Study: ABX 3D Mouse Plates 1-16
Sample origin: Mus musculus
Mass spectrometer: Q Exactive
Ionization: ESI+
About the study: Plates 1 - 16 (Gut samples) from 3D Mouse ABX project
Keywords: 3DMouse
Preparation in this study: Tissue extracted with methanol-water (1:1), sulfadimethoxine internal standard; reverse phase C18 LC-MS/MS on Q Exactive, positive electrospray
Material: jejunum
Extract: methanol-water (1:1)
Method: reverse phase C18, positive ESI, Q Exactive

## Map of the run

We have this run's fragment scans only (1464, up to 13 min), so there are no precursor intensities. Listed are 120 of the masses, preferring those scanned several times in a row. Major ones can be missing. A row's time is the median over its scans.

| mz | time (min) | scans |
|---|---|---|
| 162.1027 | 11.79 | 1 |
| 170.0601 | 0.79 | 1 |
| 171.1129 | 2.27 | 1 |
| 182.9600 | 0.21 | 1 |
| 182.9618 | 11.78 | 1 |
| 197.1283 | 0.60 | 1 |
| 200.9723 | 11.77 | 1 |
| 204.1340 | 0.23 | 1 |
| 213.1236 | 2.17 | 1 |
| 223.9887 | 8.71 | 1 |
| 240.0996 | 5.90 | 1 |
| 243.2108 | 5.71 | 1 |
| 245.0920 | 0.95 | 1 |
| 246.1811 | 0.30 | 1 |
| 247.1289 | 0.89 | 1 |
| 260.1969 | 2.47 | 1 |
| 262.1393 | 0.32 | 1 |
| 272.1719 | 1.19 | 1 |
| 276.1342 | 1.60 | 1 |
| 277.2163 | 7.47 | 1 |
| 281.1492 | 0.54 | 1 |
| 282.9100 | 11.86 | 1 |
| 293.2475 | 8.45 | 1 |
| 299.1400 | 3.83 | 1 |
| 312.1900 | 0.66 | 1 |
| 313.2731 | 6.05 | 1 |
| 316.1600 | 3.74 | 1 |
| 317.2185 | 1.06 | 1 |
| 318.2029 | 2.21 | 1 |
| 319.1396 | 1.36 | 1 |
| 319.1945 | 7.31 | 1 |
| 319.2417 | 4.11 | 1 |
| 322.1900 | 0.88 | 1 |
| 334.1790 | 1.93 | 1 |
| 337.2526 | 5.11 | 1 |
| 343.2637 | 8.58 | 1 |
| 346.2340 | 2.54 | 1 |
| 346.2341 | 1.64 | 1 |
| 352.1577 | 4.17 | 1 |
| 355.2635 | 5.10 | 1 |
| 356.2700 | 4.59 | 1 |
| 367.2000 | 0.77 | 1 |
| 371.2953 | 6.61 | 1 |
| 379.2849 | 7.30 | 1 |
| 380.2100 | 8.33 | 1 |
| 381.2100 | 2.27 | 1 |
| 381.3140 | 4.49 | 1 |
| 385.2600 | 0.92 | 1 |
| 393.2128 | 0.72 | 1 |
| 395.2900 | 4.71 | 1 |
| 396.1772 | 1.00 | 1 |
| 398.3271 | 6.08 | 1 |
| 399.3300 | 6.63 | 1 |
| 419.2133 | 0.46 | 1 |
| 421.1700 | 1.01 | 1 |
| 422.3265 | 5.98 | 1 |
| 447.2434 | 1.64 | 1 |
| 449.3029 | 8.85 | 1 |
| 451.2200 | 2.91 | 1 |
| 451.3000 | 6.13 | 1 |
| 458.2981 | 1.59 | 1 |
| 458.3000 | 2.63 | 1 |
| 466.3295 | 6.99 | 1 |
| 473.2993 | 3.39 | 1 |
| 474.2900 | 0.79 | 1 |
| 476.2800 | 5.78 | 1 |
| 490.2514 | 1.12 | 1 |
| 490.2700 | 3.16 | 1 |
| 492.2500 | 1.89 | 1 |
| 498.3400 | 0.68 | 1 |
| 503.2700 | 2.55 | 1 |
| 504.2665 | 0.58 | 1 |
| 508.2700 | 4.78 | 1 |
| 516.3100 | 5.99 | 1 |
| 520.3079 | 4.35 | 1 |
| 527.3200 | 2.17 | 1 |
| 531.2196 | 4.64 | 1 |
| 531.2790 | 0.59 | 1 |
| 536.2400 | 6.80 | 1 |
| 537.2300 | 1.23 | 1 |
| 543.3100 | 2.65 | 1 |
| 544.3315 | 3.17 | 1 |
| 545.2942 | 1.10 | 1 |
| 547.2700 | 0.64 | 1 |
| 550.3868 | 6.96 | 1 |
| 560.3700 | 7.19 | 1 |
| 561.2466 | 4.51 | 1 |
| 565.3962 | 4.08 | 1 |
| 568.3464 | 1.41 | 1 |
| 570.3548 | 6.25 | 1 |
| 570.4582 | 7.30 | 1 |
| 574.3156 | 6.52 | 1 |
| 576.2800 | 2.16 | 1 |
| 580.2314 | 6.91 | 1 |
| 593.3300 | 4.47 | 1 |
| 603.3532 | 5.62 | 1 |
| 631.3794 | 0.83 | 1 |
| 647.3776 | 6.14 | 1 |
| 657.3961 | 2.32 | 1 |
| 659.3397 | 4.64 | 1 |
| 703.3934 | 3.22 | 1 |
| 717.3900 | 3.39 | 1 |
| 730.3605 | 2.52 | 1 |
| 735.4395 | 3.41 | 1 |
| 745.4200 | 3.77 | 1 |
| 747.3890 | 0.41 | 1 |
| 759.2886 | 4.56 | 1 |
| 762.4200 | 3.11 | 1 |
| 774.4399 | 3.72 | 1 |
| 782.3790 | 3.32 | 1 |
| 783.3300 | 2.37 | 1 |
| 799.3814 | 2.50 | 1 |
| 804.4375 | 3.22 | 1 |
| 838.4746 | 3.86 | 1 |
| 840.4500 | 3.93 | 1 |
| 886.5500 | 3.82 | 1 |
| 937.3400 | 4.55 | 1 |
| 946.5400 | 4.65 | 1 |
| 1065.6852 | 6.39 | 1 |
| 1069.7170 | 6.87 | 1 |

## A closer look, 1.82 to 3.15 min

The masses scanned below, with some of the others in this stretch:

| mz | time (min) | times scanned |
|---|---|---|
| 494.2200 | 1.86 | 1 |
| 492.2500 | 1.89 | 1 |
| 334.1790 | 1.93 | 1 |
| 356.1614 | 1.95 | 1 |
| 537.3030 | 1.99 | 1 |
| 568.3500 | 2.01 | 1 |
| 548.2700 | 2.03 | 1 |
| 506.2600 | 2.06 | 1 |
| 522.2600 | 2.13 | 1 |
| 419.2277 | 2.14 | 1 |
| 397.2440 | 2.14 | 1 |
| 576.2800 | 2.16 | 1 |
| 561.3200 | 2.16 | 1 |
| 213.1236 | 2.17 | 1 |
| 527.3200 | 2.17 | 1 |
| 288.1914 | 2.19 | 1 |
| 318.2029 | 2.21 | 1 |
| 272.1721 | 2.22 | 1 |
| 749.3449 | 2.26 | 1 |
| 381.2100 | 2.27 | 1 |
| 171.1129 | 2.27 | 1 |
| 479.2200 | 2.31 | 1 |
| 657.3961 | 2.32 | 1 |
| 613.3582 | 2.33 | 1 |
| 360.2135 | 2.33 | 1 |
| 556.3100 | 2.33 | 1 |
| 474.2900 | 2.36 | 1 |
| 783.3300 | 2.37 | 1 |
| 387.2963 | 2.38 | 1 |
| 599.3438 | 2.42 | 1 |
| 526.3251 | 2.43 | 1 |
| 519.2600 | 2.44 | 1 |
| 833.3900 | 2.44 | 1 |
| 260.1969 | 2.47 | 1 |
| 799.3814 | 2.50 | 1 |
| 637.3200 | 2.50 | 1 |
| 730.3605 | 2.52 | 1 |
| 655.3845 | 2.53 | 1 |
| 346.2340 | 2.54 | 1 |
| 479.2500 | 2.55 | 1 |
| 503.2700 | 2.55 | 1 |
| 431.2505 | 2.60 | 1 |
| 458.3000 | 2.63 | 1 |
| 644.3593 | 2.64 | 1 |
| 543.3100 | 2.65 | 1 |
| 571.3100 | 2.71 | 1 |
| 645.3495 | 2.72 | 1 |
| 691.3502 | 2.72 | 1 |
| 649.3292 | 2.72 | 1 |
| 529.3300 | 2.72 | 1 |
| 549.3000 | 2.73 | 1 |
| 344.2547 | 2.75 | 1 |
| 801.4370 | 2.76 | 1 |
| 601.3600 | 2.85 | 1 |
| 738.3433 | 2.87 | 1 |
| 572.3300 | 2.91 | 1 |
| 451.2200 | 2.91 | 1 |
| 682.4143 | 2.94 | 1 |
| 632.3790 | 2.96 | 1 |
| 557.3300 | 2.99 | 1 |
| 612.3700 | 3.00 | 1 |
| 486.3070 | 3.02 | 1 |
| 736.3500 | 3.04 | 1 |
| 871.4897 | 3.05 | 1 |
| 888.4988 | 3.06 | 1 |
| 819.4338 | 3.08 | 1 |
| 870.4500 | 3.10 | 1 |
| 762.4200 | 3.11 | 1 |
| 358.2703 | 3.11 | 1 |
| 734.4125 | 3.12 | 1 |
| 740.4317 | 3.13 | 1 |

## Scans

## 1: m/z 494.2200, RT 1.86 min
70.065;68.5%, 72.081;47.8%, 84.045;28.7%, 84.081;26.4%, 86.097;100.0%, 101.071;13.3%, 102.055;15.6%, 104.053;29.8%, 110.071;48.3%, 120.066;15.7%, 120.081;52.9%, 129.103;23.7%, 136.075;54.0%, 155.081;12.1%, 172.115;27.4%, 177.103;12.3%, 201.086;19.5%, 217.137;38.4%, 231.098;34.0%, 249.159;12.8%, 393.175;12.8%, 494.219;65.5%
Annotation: By mass alone: 120.081 C8H10N+, 120.066 C4H10NO3+, 110.071 C5H8N3+, 102.055 C4H8NO2+, 101.071 C4H9N2O+, 86.097 C5H12N+, 84.081 C5H10N+, 84.045 C4H6NO+, 72.081 C4H10N+, 70.065 C4H8N+. Commonly read as 120.081 (phenylalanine immonium), 110.071 (histidine immonium), 86.097 (leucine or isoleucine immonium), though other structures fit.

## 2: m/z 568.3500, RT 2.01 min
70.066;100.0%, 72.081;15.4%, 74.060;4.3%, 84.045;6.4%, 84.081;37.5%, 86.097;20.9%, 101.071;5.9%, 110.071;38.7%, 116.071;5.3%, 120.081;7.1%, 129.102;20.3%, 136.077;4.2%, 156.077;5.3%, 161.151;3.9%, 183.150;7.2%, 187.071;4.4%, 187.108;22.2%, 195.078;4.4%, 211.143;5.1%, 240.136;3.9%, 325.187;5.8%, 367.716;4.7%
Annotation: By mass alone: 120.081 C8H10N+, 116.071 C5H10NO2+, 110.071 C5H8N3+, 101.071 C4H9N2O+, 86.097 C5H12N+, 84.081 C5H10N+, 84.045 C4H6NO+, 72.081 C4H10N+, 70.066 C4H8N+. Commonly read as 110.071 (histidine immonium), 86.097 (leucine or isoleucine immonium), 84.081 (lysine or pipecolate immonium), though other structures fit.

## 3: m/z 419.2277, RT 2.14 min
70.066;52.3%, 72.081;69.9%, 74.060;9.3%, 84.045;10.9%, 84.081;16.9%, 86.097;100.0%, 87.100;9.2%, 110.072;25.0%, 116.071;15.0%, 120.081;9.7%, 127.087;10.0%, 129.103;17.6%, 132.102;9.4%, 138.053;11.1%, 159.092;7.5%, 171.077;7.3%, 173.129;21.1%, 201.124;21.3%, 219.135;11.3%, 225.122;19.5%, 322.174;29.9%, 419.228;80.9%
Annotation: Best ion formula, uncertain: C19H32N4NaO5+. Another ion of the same compound would help confirm this.
Peaks: 70.066 = C4H8N+; 72.081 = C4H10N+; 74.060 = C3H8NO+; 84.045 = C4H6NO+; 84.081 = C5H10N+; 86.097 = C5H12N+; 110.072 = C5H8N3+; 116.071 = C5H10NO2+; 120.081 = C8H10N+; 127.087 = C6H11N2O+; 132.102 = C6H14NO2+; 138.053 = C5H9NNaO2+; 159.092 = C10H11N2+; 171.077 = C7H11N2O3+; 173.129 = C8H17N2O2+; 201.124 = C9H17N2O3+; 225.122 = C9H18N2NaO3+; 322.174 = C14H25N3NaO4+ loss of C5H7NO; 419.228 = C19H32N4NaO5+ (precursor)

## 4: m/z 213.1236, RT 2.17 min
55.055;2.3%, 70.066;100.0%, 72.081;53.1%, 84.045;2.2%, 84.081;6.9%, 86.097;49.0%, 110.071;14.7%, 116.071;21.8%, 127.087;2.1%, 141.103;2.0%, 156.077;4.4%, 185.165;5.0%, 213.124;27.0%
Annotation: Tentatively Pro-Pro, O=C(O)C1CCCN1C(=O)C1CCCN1 or a related isomer (C10H16N2O3, [M+H]+). Likely class: Carboxylic acids and derivatives.
Peaks: 70.066 = C4H8N+; 72.081 = C4H10N+; 84.081 = C5H10N+; 86.097 = C5H12N+; 116.071 = C5H10NO2+ loss of C5H7NO; 213.124 = C10H17N2O3+ (precursor)

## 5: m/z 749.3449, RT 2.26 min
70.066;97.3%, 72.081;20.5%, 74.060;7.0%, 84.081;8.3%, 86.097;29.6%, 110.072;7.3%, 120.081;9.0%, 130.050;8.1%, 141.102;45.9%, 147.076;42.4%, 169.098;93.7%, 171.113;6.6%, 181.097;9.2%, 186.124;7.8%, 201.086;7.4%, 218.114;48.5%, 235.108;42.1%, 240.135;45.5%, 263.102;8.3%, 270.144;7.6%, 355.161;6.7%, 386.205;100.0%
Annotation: Best ion formula, uncertain: C33H49N8O12+. Likely class: Polypeptides.
Peaks: 70.066 = C4H8N+; 72.081 = C4H10N+; 74.060 = C3H8NO+; 84.081 = C5H10N+; 86.097 = C5H12N+; 110.072 = C5H8N3+; 120.081 = C8H10N+; 130.050 = C5H8NO3+; 141.102 = C7H13N2O+; 147.076 = C5H11N2O3+; 169.098 = C8H13N2O2+; 171.113 = C8H15N2O2+; 181.097 = C9H13N2O2+; 186.124 = C8H16N3O2+; 201.086 = C8H13N2O4+; 218.114 = C8H16N3O4+; 235.108 = C12H15N2O3+; 240.135 = C11H18N3O3+; 263.102 = C13H15N2O4+; 386.205 = C16H28N5O6+

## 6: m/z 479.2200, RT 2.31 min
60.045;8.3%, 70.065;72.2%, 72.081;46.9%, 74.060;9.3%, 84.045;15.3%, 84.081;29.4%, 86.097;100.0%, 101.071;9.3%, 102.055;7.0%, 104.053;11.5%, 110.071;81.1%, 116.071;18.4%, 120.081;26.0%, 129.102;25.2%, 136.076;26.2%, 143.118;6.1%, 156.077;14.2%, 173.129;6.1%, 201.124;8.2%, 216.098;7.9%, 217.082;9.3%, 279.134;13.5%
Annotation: By mass alone: 173.129 C8H17N2O2+, 156.077 C6H10N3O2+, 143.118 C7H15N2O+, 136.076 C8H10NO+, 120.081 C8H10N+, 116.071 C5H10NO2+, 110.071 C5H8N3+, 102.055 C4H8NO2+, 101.071 C4H9N2O+, 86.097 C5H12N+, 84.081 C5H10N+, 84.045 C4H6NO+, 74.060 C3H8NO+, 72.081 C4H10N+, 70.065 C4H8N+, 60.045 C2H6NO+. Commonly read as 136.076 (tyrosine immonium), 120.081 (phenylalanine immonium), 110.071 (histidine immonium), though other structures fit.

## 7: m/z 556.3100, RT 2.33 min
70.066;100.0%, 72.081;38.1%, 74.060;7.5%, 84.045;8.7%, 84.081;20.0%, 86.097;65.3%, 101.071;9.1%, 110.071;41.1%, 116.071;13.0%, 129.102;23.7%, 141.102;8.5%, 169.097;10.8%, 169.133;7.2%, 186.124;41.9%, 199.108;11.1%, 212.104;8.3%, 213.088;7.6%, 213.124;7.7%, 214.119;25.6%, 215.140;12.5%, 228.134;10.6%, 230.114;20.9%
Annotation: Ion C24H42N7O8+, likely [M+H]+ of C24H41N7O8; structure open. Likely class: Polypeptides.
Peaks: 70.066 = C4H8N+; 72.081 = C4H10N+; 74.060 = C3H8NO+; 84.045 = C4H6NO+; 84.081 = C5H10N+; 86.097 = C5H12N+; 101.071 = C4H9N2O+; 110.071 = C5H8N3+; 116.071 = C5H10NO2+; 141.102 = C7H13N2O+; 169.097 = C8H13N2O2+; 169.133 = C9H17N2O+; 186.124 = C8H16N3O2+; 199.108 = C9H15N2O3+; 212.104 = C9H14N3O3+; 213.124 = C10H17N2O3+; 214.119 = C9H16N3O3+; 215.140 = C10H19N2O3+; 228.134 = C10H18N3O3+

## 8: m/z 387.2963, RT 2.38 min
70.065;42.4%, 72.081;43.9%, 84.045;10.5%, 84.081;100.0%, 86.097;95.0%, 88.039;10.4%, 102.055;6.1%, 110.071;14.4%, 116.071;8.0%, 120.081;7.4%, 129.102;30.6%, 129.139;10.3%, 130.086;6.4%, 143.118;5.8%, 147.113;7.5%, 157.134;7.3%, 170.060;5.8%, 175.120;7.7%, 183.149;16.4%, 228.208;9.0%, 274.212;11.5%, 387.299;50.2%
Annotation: Ion C19H39N4O4+, likely [M+H]+ of C19H38N4O4; structure open.
Peaks: 70.065 = C4H8N+; 72.081 = C4H10N+; 84.045 = C4H6NO+; 84.081 = C5H10N+; 86.097 = C5H12N+; 88.039 = C3H6NO2+; 102.055 = C4H8NO2+; 110.071 = C5H8N3+; 116.071 = C5H10NO2+; 120.081 = C8H10N+; 129.139 = C7H17N2+; 130.086 = C6H12NO2+; 143.118 = C7H15N2O+; 147.113 = C6H15N2O2+; 157.134 = C8H17N2O+; 170.060 = C11H8NO+; 175.120 = C6H15N4O2+; 183.149 = C10H19N2O+; 228.208 = C12H26N3O+; 274.212 = C13H28N3O3+; 387.299 = C19H39N4O4+ (precursor)
Candidates for C19H38N4O4 [M+H]+, with the chance of each: 0.05 CCC(C)C(NC(=O)C(NC(=O)C(N)CCCCN(C)C)C(C)C)C(=O)O (in silico); 0.05 CC(C)CC(NC(=O)C(NC(=O)C(N)CCCCN(C)C)C(C)C)C(=O)O (in silico); 0.90 other

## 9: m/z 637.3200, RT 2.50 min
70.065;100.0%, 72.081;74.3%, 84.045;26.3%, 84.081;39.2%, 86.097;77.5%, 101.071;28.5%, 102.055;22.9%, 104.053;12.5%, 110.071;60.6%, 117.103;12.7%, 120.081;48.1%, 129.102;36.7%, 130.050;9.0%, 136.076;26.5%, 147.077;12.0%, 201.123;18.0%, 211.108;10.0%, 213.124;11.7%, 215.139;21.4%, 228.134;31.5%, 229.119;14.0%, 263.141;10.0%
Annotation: By mass alone: 147.077 C5H11N2O3+, 136.076 C8H10NO+, 130.050 C5H8NO3+, 120.081 C8H10N+, 117.103 C5H13N2O+, 110.071 C5H8N3+, 102.055 C4H8NO2+, 101.071 C4H9N2O+, 86.097 C5H12N+, 84.081 C5H10N+, 84.045 C4H6NO+, 72.081 C4H10N+, 70.065 C4H8N+. Commonly read as 136.076 (tyrosine immonium), 120.081 (phenylalanine immonium), 110.071 (histidine immonium), though other structures fit.

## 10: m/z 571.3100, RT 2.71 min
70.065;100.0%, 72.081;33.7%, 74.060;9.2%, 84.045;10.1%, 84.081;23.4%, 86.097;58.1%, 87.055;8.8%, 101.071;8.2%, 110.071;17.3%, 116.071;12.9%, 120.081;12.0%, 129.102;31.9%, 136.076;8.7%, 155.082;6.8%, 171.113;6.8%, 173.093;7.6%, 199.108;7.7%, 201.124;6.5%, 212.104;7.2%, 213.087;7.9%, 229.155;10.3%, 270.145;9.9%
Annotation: Best ion formula, uncertain: C25H43N6O9+. This spectrum alone may not be enough to confirm it.
Peaks: 70.065 = C4H8N+; 72.081 = C4H10N+; 74.060 = C3H8NO+; 84.045 = C4H6NO+; 84.081 = C5H10N+; 86.097 = C5H12N+; 87.055 = C3H7N2O+; 101.071 = C4H9N2O+; 110.071 = C5H8N3+; 116.071 = C5H10NO2+; 120.081 = C8H10N+; 136.076 = C8H10NO+; 155.082 = C7H11N2O2+; 171.113 = C8H15N2O2+; 173.093 = C7H13N2O3+; 199.108 = C9H15N2O3+; 201.124 = C9H17N2O3+; 212.104 = C9H14N3O3+; 213.087 = C9H13N2O4+; 229.155 = C11H21N2O3+; 270.145 = C12H20N3O4+

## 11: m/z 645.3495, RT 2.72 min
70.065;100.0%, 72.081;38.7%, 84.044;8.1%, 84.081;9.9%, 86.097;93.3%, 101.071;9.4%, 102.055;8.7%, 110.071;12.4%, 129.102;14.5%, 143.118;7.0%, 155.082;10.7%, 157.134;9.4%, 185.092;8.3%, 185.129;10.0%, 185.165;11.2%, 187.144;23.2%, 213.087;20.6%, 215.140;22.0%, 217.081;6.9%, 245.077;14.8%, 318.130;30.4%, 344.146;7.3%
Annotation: By mass alone: 157.134 C8H17N2O+, 155.082 C7H11N2O2+, 143.118 C7H15N2O+, 110.071 C5H8N3+, 102.055 C4H8NO2+, 101.071 C4H9N2O+, 86.097 C5H12N+, 84.081 C5H10N+, 84.044 C4H6NO+, 72.081 C4H10N+, 70.065 C4H8N+. Commonly read as 86.097 (leucine or isoleucine immonium), 70.065 (proline immonium), though other structures fit.

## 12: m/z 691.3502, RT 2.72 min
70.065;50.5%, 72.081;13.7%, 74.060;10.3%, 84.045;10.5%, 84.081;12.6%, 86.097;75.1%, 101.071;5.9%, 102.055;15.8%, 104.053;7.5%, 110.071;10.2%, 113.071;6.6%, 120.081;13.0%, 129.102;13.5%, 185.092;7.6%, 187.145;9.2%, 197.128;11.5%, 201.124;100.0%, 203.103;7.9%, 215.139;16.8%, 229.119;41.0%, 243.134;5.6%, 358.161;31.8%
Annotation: Best ion formula, uncertain: C29H51N6O13+.
Peaks: 70.065 = C4H8N+; 72.081 = C4H10N+; 74.060 = C3H8NO+; 84.045 = C4H6NO+; 84.081 = C5H10N+; 86.097 = C5H12N+; 101.071 = C4H9N2O+; 102.055 = C4H8NO2+; 110.071 = C5H8N3+; 113.071 = C5H9N2O+; 120.081 = C8H10N+; 185.092 = C8H13N2O3+; 187.145 = C9H19N2O2+; 197.128 = C10H17N2O2+; 201.124 = C9H17N2O3+; 215.139 = C10H19N2O3+; 229.119 = C10H17N2O4+; 243.134 = C11H19N2O4+

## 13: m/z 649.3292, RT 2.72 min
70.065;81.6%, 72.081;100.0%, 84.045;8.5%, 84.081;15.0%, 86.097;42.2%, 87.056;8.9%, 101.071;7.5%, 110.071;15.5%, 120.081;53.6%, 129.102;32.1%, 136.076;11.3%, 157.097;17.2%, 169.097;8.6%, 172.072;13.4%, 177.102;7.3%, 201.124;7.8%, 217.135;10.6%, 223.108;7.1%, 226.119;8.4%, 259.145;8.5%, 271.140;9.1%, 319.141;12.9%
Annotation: Ion C29H45N8O9+, likely [M+H]+ of C29H44N8O9; structure open.
Peaks: 70.065 = C4H8N+; 72.081 = C4H10N+; 84.045 = C4H6NO+; 84.081 = C5H10N+; 86.097 = C5H12N+; 87.056 = C3H7N2O+; 101.071 = C4H9N2O+; 110.071 = C5H8N3+; 120.081 = C8H10N+; 136.076 = C8H10NO+; 157.097 = C7H13N2O2+; 169.097 = C8H13N2O2+; 172.072 = C6H10N3O3+; 177.102 = C10H13N2O+; 201.124 = C9H17N2O3+; 217.135 = C13H17N2O+; 223.108 = C11H15N2O3+; 226.119 = C10H16N3O3+; 259.145 = C15H19N2O2+

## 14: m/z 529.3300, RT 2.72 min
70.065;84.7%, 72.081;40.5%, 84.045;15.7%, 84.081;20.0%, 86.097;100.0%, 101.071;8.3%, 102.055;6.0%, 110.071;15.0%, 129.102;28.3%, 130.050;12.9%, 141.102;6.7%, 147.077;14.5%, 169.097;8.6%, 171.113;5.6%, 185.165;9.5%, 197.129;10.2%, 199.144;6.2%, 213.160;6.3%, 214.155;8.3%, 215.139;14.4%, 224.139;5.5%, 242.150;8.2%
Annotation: Best ion formula, uncertain: C27H49N2O6S+. This spectrum alone may not be enough to confirm it.
Peaks: 70.065 = C4H8N+; 72.081 = C4H10N+; 84.045 = C4H6NO+; 84.081 = C5H10N+; 86.097 = C5H12N+; 101.071 = C4H9N2O+; 102.055 = C4H8NO2+; 130.050 = C5H8NO3+; 141.102 = C7H13N2O+; 147.077 = C5H11N2O3+; 169.097 = C8H13N2O2+; 171.113 = C8H15N2O2+; 185.165 = C10H21N2O+; 197.129 = C10H17N2O2+; 199.144 = C10H19N2O2+; 213.160 = C11H21N2O2+; 215.139 = C10H19N2O3+

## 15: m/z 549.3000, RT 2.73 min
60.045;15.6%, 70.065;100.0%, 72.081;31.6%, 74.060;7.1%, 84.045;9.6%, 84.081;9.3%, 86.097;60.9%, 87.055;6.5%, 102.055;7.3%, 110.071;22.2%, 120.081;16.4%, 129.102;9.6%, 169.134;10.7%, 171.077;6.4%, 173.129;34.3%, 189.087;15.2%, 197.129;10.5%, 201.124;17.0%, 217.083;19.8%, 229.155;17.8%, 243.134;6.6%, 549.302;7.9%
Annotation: Formula candidates: C29H45N2O6S+, score 0.54. Assuming C29H45N2O6S+: assigned ions: 243.134 C11H19N2O4+, 229.155 C11H21N2O3+, 217.083 C8H13N2O5+, 201.124 C9H17N2O3+, 197.129 C10H17N2O2+, 189.087 C7H13N2O4+, 173.129 C8H17N2O2+, 171.077 C7H11N2O3+, 169.134 C9H17N2O+, 120.081 C8H10N+, 102.055 C4H8NO2+, 87.055 C3H7N2O+, 86.097 C5H12N+, 84.081 C5H10N+, 84.045 C4H6NO+, 74.060 C3H8NO+, 72.081 C4H10N+, 70.065 C4H8N+, 60.045 C2H6NO+.

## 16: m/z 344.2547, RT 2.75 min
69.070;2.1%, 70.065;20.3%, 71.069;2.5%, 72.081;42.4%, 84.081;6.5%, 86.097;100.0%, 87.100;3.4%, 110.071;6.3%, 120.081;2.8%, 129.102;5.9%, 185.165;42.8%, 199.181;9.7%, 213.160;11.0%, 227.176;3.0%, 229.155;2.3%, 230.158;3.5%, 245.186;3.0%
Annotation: Ion C17H34N3O4+, likely [M+H]+ of C17H33N3O4; structure open. Likely class: Polypeptides.
Peaks: 70.065 = C4H8N+; 72.081 = C4H10N+; 84.081 = C5H10N+; 86.097 = C5H12N+; 110.071 = C5H8N3+; 185.165 = C10H21N2O+; 199.181 = C11H23N2O+; 213.160 = C11H21N2O2+
Candidates for C17H33N3O4 [M+H]+, with the chance of each: 0.06 Val-Ile-Ile, CCC(C)C(NC(=O)C(NC(=O)C(N)C(C)C)C(C)CC)C(=O)O; 0.04 Val-Ile-Leu, CCC(C)C(NC(=O)C(N)C(C)C)C(=O)NC(CC(C)C)C(=O)O; 0.03 Val-Leu-Ile, CCC(C)C(NC(=O)C(CC(C)C)NC(=O)C(N)C(C)C)C(=O)O; 0.87 other

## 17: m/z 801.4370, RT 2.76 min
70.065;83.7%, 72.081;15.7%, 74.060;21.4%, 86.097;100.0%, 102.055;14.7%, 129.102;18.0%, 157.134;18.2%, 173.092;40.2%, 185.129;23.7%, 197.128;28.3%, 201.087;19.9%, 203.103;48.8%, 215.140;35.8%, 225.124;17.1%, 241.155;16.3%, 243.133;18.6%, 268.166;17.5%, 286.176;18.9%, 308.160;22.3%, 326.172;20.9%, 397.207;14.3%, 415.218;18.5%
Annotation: By mass alone: 173.092 C7H13N2O3+, 157.134 C8H17N2O+, 102.055 C4H8NO2+, 86.097 C5H12N+, 74.060 C3H8NO+, 72.081 C4H10N+, 70.065 C4H8N+. Commonly read as 86.097 (leucine or isoleucine immonium), 70.065 (proline immonium), though other structures fit.

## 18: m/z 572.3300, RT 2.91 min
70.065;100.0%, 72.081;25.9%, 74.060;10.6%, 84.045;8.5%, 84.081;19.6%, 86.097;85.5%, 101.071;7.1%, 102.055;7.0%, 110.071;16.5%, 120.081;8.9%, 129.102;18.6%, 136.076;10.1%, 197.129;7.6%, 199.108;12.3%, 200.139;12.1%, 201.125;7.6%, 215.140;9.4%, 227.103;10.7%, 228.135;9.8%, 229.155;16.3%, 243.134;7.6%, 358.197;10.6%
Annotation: By mass alone: 136.076 C8H10NO+, 120.081 C8H10N+, 110.071 C5H8N3+, 102.055 C4H8NO2+, 101.071 C4H9N2O+, 86.097 C5H12N+, 84.081 C5H10N+, 84.045 C4H6NO+, 74.060 C3H8NO+, 72.081 C4H10N+, 70.065 C4H8N+. Commonly read as 110.071 (histidine immonium), 86.097 (leucine or isoleucine immonium), 84.081 (lysine or pipecolate immonium), though other structures fit. Formula candidates: C26H46N5O9+, score 0.18.

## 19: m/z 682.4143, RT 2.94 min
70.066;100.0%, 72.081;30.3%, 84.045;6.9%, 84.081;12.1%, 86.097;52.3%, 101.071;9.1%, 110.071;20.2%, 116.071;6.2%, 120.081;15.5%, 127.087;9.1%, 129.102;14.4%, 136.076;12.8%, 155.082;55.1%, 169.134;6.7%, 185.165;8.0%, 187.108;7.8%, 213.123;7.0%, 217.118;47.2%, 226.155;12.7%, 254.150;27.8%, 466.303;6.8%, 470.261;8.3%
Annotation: By mass alone: 169.134 C9H17N2O+, 155.082 C7H11N2O2+, 136.076 C8H10NO+, 127.087 C6H11N2O+, 120.081 C8H10N+, 116.071 C5H10NO2+, 110.071 C5H8N3+, 101.071 C4H9N2O+, 86.097 C5H12N+, 84.081 C5H10N+, 84.045 C4H6NO+, 72.081 C4H10N+, 70.066 C4H8N+. Commonly read as 120.081 (phenylalanine immonium), 110.071 (histidine immonium), 86.097 (leucine or isoleucine immonium), though other structures fit.

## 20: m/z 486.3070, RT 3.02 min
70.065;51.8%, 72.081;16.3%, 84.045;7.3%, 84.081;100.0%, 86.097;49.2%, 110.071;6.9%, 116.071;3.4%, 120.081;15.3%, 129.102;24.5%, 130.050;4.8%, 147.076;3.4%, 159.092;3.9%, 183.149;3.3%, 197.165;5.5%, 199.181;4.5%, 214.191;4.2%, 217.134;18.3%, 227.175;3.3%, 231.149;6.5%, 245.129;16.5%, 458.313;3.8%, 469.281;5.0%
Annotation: Ion C26H40N5O4+, likely [M+H]+ of C26H39N5O4; structure open. Likely class: Carboxylic acids and derivatives.
Peaks: 70.065 = C4H8N+; 72.081 = C4H10N+; 84.045 = C4H6NO+; 84.081 = C5H10N+; 86.097 = C5H12N+; 110.071 = C5H8N3+; 120.081 = C8H10N+; 130.050 = C5H8NO3+; 197.165 = C11H21N2O+; 199.181 = C11H23N2O+; 214.191 = C11H24N3O+; 217.134 = C13H17N2O+; 231.149 = C14H19N2O+; 245.129 = C14H17N2O2+; 469.281 = C26H37N4O4+ loss of NH3
Candidates for C26H39N5O4 [M+H]+, with the chance of each: 0.08 CC(C)CC1NC(=O)C(CCCCN)NC(=O)C(Cc2ccccc2)NC(=O)C2CCCN2C1=O (in silico); 0.06 CCC(C)C1NC(=O)C(CCCCN)NC(=O)C(Cc2ccccc2)NC(=O)C2CCCN2C1=O (in silico); 0.86 other

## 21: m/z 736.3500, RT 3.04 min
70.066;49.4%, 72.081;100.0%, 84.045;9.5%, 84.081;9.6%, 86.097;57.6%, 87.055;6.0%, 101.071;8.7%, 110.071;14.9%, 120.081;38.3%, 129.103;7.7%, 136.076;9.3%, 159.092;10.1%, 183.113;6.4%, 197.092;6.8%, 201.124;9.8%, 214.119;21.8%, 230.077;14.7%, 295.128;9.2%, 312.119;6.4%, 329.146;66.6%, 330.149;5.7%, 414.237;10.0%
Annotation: Ion C33H50N7O12+, likely [M+H]+ of C33H49N7O12; structure open.
Peaks: 70.066 = C4H8N+; 72.081 = C4H10N+; 84.045 = C4H6NO+; 84.081 = C5H10N+; 86.097 = C5H12N+; 87.055 = C3H7N2O+; 101.071 = C4H9N2O+; 110.071 = C5H8N3+; 120.081 = C8H10N+; 136.076 = C8H10NO+; 159.092 = C10H11N2+; 183.113 = C9H15N2O2+; 197.092 = C9H13N2O3+; 201.124 = C9H17N2O3+; 214.119 = C9H16N3O3+; 230.077 = C8H12N3O5+; 312.119 = C13H18N3O6+
Candidates for C33H49N7O12 [M+H]+, with the chance of each: 0.10 CCC(C)C(NC(=O)C(CC(=O)O)NC(=O)C(CC(N)=O)NC(=O)C(N)C(C)C)C(=O)NC(Cc1ccccc1)C(=O)NC(CCC(=O)O)C(=O)O (in silico); 0.90 other

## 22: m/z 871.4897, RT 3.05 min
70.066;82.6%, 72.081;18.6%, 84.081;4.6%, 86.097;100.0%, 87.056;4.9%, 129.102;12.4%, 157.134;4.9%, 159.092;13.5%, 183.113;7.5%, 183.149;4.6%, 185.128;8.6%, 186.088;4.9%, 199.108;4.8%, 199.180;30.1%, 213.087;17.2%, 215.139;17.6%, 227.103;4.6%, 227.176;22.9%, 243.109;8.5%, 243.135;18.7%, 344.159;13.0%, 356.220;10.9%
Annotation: By mass alone: 159.092 C10H11N2+, 86.097 C5H12N+, 72.081 C4H10N+, 70.066 C4H8N+. Commonly read as 86.097 (leucine or isoleucine immonium), 70.066 (proline immonium), though other structures fit.

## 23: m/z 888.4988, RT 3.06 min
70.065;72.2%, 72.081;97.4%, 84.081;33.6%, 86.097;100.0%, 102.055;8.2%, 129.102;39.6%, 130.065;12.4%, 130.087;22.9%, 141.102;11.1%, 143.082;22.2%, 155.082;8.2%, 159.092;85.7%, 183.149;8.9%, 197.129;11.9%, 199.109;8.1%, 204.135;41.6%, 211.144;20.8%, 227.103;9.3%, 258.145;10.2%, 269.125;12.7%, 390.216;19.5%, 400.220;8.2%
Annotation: Best ion formula, uncertain: C41H66N11O11+.
Peaks: 70.065 = C4H8N+; 72.081 = C4H10N+; 84.081 = C5H10N+; 86.097 = C5H12N+; 102.055 = C4H8NO2+; 130.065 = C9H8N+; 130.087 = C6H12NO2+; 141.102 = C7H13N2O+; 143.082 = C6H11N2O2+; 155.082 = C7H11N2O2+; 159.092 = C10H11N2+; 183.149 = C10H19N2O+; 197.129 = C10H17N2O2+; 199.109 = C9H15N2O3+; 204.135 = C8H18N3O3+; 211.144 = C11H19N2O2+; 227.103 = C10H15N2O4+; 258.145 = C11H20N3O4+

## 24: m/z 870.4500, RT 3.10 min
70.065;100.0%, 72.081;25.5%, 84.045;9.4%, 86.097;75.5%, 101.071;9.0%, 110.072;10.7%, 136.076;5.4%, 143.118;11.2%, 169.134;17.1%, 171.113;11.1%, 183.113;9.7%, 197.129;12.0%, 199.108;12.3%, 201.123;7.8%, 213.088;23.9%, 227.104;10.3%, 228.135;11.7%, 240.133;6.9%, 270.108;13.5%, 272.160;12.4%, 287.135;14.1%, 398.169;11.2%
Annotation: By mass alone: 171.113 C8H15N2O2+, 143.118 C7H15N2O+, 136.076 C8H10NO+, 110.072 C5H8N3+, 101.071 C4H9N2O+, 86.097 C5H12N+, 84.045 C4H6NO+, 72.081 C4H10N+, 70.065 C4H8N+. Commonly read as 86.097 (leucine or isoleucine immonium), 70.065 (proline immonium), though other structures fit.

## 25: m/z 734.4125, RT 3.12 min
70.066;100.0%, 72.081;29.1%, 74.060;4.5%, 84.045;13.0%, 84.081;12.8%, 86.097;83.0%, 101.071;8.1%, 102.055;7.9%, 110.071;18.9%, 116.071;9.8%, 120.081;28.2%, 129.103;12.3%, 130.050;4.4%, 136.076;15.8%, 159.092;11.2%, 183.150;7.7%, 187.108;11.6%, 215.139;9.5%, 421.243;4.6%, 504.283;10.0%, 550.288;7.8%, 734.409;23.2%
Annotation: By mass alone: 159.092 C10H11N2+, 136.076 C8H10NO+, 120.081 C8H10N+, 116.071 C5H10NO2+, 110.071 C5H8N3+, 102.055 C4H8NO2+, 101.071 C4H9N2O+, 86.097 C5H12N+, 84.081 C5H10N+, 84.045 C4H6NO+, 72.081 C4H10N+, 70.066 C4H8N+. Commonly read as 136.076 (tyrosine immonium), 120.081 (phenylalanine immonium), 110.071 (histidine immonium), though other structures fit.

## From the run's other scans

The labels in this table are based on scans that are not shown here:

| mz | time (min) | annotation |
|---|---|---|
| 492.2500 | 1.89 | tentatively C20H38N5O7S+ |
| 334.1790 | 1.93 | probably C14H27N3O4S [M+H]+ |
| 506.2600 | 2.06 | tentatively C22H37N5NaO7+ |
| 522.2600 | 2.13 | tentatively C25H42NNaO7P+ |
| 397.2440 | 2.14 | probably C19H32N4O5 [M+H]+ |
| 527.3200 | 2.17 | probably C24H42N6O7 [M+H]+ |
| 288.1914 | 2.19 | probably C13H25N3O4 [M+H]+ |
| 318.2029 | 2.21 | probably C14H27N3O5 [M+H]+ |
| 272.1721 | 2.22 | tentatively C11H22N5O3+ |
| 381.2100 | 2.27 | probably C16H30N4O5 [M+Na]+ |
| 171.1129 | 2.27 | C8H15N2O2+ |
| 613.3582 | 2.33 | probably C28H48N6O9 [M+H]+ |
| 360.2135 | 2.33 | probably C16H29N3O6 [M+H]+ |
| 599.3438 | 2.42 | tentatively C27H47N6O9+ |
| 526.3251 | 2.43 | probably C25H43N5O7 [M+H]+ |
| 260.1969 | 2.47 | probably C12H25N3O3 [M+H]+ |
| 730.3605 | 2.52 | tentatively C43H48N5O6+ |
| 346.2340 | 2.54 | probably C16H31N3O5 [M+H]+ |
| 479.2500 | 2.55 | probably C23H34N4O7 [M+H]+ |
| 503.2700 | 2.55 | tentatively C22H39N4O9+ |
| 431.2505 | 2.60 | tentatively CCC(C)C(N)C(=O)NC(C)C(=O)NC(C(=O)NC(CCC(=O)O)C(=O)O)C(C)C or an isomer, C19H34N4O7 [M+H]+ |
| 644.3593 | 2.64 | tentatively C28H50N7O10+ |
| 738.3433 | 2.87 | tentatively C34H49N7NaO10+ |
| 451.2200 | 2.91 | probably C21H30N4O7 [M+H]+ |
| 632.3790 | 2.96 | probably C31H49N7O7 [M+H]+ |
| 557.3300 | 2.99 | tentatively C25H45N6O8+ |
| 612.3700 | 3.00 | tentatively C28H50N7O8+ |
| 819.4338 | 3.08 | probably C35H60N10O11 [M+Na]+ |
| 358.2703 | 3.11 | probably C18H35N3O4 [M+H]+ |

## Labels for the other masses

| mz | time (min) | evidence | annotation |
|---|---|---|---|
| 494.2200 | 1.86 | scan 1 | not assigned |
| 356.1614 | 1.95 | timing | probably [M+Na]+ of the molecule that gives 334.1790 (C14H27N3O4S) |
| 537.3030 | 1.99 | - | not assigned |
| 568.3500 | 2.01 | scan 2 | not assigned |
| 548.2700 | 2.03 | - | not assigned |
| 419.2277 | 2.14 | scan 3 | tentatively C19H32N4NaO5+ |
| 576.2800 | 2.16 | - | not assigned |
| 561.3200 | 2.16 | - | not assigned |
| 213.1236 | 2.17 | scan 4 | tentatively Pro-Pro or an isomer, C10H16N2O3 [M+H]+ |
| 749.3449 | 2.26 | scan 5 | tentatively C33H49N8O12+ |
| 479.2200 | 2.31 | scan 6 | not assigned |
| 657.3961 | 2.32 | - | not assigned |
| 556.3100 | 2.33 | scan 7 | probably C24H41N7O8 [M+H]+ |
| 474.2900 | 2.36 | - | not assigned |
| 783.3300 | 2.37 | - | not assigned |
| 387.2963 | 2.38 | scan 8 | probably C19H38N4O4 [M+H]+ |
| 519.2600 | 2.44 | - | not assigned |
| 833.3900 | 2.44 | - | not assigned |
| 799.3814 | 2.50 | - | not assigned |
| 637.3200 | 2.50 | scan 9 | not assigned |
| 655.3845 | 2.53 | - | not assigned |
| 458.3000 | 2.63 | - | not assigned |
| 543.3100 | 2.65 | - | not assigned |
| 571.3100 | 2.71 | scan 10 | tentatively C25H43N6O9+ |
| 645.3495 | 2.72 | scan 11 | not assigned |
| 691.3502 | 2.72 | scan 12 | tentatively C29H51N6O13+ |
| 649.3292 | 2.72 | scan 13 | probably C29H44N8O9 [M+H]+ |
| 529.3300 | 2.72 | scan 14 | tentatively C27H49N2O6S+ |
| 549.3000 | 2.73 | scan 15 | not assigned |
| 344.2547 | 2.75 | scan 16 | probably C17H33N3O4 [M+H]+ |
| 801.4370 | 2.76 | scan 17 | not assigned |
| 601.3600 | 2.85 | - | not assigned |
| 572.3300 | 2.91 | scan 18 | not assigned |
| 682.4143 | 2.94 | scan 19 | not assigned |
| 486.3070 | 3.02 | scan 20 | probably C26H39N5O4 [M+H]+ |
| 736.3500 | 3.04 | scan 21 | probably C33H49N7O12 [M+H]+ |
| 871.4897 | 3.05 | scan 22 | not assigned |
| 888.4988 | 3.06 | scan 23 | tentatively C41H66N11O11+ |
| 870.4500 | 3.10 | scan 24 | not assigned |
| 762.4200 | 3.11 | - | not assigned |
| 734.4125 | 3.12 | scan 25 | not assigned |
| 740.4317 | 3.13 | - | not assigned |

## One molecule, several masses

- At 1.93 min, 2 masses probably come from one molecule, C14H27N3O4S: 334.1790 [M+H]+ and 356.1614 [M+Na]+.